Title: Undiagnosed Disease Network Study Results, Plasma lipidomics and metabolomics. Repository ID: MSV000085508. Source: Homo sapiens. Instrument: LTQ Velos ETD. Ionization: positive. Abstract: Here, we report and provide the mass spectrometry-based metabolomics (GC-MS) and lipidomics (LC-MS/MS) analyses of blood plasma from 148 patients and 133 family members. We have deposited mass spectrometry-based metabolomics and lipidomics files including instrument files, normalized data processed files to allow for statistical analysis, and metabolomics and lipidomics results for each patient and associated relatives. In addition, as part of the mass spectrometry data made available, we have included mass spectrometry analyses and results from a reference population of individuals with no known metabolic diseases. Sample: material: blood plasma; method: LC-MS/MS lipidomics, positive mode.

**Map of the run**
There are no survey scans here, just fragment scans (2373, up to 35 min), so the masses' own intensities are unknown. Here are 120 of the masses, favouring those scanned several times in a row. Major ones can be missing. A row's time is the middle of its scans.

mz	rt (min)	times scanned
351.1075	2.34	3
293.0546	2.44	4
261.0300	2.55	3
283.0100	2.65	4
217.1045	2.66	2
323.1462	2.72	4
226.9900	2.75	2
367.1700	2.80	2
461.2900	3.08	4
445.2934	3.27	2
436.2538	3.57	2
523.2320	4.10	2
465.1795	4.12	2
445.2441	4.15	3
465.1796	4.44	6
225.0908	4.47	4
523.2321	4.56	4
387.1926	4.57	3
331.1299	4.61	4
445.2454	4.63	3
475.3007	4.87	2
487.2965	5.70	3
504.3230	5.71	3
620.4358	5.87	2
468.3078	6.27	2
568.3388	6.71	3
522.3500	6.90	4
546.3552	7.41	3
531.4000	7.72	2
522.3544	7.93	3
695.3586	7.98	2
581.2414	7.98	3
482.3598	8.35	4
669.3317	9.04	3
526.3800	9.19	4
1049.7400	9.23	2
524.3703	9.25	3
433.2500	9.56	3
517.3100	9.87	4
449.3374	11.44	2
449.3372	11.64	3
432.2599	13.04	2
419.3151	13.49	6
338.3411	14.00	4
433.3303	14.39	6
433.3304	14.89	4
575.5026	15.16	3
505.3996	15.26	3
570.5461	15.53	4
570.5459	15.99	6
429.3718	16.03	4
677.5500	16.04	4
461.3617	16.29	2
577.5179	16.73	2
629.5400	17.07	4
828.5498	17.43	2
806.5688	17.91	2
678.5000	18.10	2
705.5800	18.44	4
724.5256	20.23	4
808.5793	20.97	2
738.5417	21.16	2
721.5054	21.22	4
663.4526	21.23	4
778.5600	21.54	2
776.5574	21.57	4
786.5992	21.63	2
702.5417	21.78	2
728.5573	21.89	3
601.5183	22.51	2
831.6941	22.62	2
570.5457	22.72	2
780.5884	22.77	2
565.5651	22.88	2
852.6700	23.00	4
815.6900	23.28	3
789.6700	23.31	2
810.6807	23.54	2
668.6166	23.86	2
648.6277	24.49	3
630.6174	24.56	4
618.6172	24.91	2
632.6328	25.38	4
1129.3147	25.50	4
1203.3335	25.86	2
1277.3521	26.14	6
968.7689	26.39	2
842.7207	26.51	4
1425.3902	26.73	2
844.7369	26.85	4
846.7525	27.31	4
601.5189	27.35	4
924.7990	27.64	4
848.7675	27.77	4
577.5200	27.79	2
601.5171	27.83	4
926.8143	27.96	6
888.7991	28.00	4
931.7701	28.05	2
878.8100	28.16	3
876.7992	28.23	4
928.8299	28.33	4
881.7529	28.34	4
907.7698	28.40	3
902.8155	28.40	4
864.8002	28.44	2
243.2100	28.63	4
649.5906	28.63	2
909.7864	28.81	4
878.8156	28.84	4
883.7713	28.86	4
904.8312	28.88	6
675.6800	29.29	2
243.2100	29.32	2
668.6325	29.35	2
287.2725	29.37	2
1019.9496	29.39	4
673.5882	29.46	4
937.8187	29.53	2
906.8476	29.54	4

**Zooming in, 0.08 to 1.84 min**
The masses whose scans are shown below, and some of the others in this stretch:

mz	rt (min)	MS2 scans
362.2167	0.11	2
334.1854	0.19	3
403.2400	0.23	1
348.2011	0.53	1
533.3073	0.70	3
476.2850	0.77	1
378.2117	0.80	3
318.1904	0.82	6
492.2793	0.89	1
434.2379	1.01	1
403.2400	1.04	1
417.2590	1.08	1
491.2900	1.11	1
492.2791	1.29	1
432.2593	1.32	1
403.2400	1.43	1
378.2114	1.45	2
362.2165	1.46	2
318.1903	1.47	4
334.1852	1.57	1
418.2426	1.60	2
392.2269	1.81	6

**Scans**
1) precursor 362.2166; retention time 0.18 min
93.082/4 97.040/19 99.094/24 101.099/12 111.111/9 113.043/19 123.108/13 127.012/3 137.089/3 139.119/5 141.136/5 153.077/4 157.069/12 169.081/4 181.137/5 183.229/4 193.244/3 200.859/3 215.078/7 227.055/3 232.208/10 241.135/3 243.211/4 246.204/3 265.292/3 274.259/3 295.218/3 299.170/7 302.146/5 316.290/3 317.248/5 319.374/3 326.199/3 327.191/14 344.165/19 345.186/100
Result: Ion formula C17H32NO7+; adduct and structure open. This scan alone may not settle the call.

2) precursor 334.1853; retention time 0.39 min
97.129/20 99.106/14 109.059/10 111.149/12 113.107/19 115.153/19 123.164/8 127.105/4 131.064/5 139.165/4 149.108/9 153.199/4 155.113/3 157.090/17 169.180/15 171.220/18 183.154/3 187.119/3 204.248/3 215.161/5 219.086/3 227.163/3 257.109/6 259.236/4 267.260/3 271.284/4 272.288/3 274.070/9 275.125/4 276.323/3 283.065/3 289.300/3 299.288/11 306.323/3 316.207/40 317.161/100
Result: Small ions: 149.108 C9H13N2+, 113.107 C6H13N2+.

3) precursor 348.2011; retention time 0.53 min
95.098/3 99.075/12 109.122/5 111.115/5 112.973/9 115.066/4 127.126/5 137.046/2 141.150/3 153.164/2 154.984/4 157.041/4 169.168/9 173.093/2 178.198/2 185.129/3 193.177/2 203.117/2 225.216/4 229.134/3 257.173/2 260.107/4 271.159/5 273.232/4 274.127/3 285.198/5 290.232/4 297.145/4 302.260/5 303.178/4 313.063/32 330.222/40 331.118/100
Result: Tentative composition C16H30NO7+. This scan alone may not settle the call. Much of the strong signal is not assigned to this ion.

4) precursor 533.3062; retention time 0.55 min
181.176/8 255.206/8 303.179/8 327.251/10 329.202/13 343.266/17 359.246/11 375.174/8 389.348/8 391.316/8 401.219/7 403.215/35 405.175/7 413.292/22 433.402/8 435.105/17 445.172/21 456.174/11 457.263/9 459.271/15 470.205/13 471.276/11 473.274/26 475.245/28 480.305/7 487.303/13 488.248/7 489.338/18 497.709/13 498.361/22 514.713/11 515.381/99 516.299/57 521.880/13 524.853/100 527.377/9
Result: Tentative composition C28H46NaO8+. This scan alone may not settle the call. Much of the strong signal is not assigned to this ion.

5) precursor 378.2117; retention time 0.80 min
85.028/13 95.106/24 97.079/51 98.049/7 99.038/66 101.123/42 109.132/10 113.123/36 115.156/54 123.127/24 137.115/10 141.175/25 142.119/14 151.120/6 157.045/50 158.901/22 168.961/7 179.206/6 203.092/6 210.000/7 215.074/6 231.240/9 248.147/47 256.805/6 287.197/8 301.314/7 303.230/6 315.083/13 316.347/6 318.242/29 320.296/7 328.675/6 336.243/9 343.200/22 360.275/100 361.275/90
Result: Tentative composition C17H32NO8+. This scan alone may not settle the call. Much of the strong signal is not assigned to this ion.

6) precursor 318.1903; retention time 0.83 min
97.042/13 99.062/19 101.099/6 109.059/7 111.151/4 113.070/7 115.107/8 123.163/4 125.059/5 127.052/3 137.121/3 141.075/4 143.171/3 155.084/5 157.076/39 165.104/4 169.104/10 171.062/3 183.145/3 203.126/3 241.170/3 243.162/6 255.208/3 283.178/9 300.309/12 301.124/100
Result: Ion formula C15H28NO6+; adduct and structure open. This scan alone may not settle the call. Much of the strong signal is not assigned to this ion.

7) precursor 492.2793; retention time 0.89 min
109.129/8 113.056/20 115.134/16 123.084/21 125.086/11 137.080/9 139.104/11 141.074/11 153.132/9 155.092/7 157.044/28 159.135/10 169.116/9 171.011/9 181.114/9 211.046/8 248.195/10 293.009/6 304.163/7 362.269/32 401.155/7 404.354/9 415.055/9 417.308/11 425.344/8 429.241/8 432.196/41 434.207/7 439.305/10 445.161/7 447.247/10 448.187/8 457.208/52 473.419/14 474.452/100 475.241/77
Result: Tentative composition C23H42NO10+. This scan alone may not settle the call.

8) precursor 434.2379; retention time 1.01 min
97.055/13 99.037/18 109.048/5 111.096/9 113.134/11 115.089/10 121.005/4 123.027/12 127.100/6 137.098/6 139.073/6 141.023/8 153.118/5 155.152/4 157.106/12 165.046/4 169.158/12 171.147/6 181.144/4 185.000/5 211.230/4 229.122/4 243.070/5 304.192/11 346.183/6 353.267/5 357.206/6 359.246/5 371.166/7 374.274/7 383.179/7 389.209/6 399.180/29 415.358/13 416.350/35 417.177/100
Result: Tentative composition C20H36NO9+. This scan alone may not settle the call. Much of the strong signal is not assigned to this ion.

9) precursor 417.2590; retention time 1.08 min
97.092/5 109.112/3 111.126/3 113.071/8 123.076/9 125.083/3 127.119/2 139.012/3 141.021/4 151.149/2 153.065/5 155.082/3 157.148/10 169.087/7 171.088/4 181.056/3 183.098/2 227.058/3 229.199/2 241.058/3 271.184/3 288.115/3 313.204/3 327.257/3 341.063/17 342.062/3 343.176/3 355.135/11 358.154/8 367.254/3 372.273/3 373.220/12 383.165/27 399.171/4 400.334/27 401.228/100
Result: Tentative composition C23H38NaO5+. This scan alone may not settle the call.
Assigned peaks:
  401.228 C22H34NaO5+ (loss of CH4)
Possible structures for C23H38O5 [M+Na]+ (probability):
  Butaprost (free acid), CCCC1(C(O)CC=CC2C(O)CC(=O)C2CCCCCCC(=O)O)CCC1: 0.10
  something else: 0.90

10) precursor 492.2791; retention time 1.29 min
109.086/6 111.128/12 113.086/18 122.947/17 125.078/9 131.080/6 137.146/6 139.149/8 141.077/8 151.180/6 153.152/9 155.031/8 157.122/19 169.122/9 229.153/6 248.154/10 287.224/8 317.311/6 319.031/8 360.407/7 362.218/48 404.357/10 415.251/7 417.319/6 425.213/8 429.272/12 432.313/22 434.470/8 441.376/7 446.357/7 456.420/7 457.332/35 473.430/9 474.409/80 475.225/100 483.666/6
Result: Tentative composition C23H42NO10+. This scan alone may not settle the call. Much of the strong signal is not assigned to this ion.

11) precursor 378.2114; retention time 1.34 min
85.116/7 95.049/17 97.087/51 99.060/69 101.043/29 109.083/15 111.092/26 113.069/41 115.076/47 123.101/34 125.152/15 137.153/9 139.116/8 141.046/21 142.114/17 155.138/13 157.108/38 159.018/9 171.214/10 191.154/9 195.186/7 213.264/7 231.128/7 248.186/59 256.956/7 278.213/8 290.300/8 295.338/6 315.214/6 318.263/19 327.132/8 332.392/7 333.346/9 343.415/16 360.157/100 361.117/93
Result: Tentative composition C17H32NO8+. This scan alone may not settle the call. Much of the strong signal is not assigned to this ion.

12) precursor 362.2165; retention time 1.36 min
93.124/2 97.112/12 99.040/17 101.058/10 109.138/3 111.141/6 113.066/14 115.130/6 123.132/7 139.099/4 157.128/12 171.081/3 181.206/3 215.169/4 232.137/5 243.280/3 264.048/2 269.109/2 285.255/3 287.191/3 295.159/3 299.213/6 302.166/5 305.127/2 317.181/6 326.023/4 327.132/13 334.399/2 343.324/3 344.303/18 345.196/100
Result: Ion formula C17H32NO7+; adduct and structure open. This scan alone may not settle the call. Much of the strong signal is not assigned to this ion.

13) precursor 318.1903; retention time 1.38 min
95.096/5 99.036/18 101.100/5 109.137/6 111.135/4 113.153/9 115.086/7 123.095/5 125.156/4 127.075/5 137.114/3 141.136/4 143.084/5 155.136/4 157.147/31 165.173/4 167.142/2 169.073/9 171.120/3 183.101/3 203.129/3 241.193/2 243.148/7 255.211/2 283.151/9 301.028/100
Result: Ion formula C15H28NO6+; adduct and structure open. This scan alone may not settle the call. Much of the strong signal is not assigned to this ion.

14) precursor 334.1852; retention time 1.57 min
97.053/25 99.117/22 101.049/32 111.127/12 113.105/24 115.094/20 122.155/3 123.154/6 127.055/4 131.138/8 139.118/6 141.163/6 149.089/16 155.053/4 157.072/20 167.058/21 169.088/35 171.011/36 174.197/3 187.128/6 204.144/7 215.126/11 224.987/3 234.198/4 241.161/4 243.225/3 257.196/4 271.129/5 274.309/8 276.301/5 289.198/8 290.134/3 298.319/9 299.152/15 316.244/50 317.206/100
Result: Small ions: 141.163 C10H21+, 99.117 C7H15+.

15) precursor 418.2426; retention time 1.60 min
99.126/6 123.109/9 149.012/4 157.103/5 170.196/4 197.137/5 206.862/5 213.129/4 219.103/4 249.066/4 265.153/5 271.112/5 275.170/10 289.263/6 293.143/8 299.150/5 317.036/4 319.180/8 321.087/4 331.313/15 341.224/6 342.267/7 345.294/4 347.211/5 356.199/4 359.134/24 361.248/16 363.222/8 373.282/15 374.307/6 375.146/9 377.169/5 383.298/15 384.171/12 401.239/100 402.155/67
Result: Tentative composition C20H36NO8+. This scan alone may not settle the call.

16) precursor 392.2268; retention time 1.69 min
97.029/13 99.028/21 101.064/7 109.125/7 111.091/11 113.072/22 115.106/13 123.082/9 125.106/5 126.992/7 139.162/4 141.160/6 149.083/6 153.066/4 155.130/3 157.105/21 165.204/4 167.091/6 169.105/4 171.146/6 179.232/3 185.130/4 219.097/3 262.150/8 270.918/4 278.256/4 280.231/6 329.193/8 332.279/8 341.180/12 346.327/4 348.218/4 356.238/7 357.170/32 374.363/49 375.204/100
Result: Tentative composition C19H30N5O4+. This scan alone may not settle the call.

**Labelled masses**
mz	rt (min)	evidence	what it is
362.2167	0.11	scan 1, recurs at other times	probably C17H32NO7+ (perhaps background, or a peak's tail)
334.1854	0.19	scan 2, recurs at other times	unknown (perhaps background, or a peak's tail)
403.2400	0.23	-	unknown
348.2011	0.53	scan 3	tentatively C16H30NO7+ (the spectrum may be mixed)
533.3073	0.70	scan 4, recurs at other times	tentatively C28H46NaO8+ (the spectrum may be mixed) (perhaps background, or a peak's tail)
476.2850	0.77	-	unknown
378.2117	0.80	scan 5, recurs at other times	tentatively C17H32NO8+ (the spectrum may be mixed) (perhaps background, or a peak's tail)
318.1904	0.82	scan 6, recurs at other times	probably C15H28NO6+ (the spectrum may be mixed) (perhaps background, or a peak's tail)
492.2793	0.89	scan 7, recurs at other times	tentatively C23H42NO10+ (perhaps background, or a peak's tail)
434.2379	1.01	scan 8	tentatively C20H36NO9+ (the spectrum may be mixed)
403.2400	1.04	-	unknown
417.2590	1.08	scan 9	tentatively C23H38NaO5+
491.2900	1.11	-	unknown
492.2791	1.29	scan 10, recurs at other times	tentatively C23H42NO10+ (the spectrum may be mixed) (perhaps background, or a peak's tail)
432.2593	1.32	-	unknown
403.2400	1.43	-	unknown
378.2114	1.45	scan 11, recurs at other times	tentatively C17H32NO8+ (the spectrum may be mixed) (perhaps background, or a peak's tail)
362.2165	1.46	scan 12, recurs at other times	probably C17H32NO7+ (the spectrum may be mixed) (perhaps background, or a peak's tail)
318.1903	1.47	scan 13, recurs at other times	probably C15H28NO6+ (the spectrum may be mixed) (perhaps background, or a peak's tail)
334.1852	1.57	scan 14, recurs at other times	unknown (perhaps background, or a peak's tail)
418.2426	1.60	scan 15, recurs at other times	tentatively C20H36NO8+ (perhaps background, or a peak's tail)
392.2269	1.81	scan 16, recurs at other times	tentatively C19H30N5O4+ (perhaps background, or a peak's tail)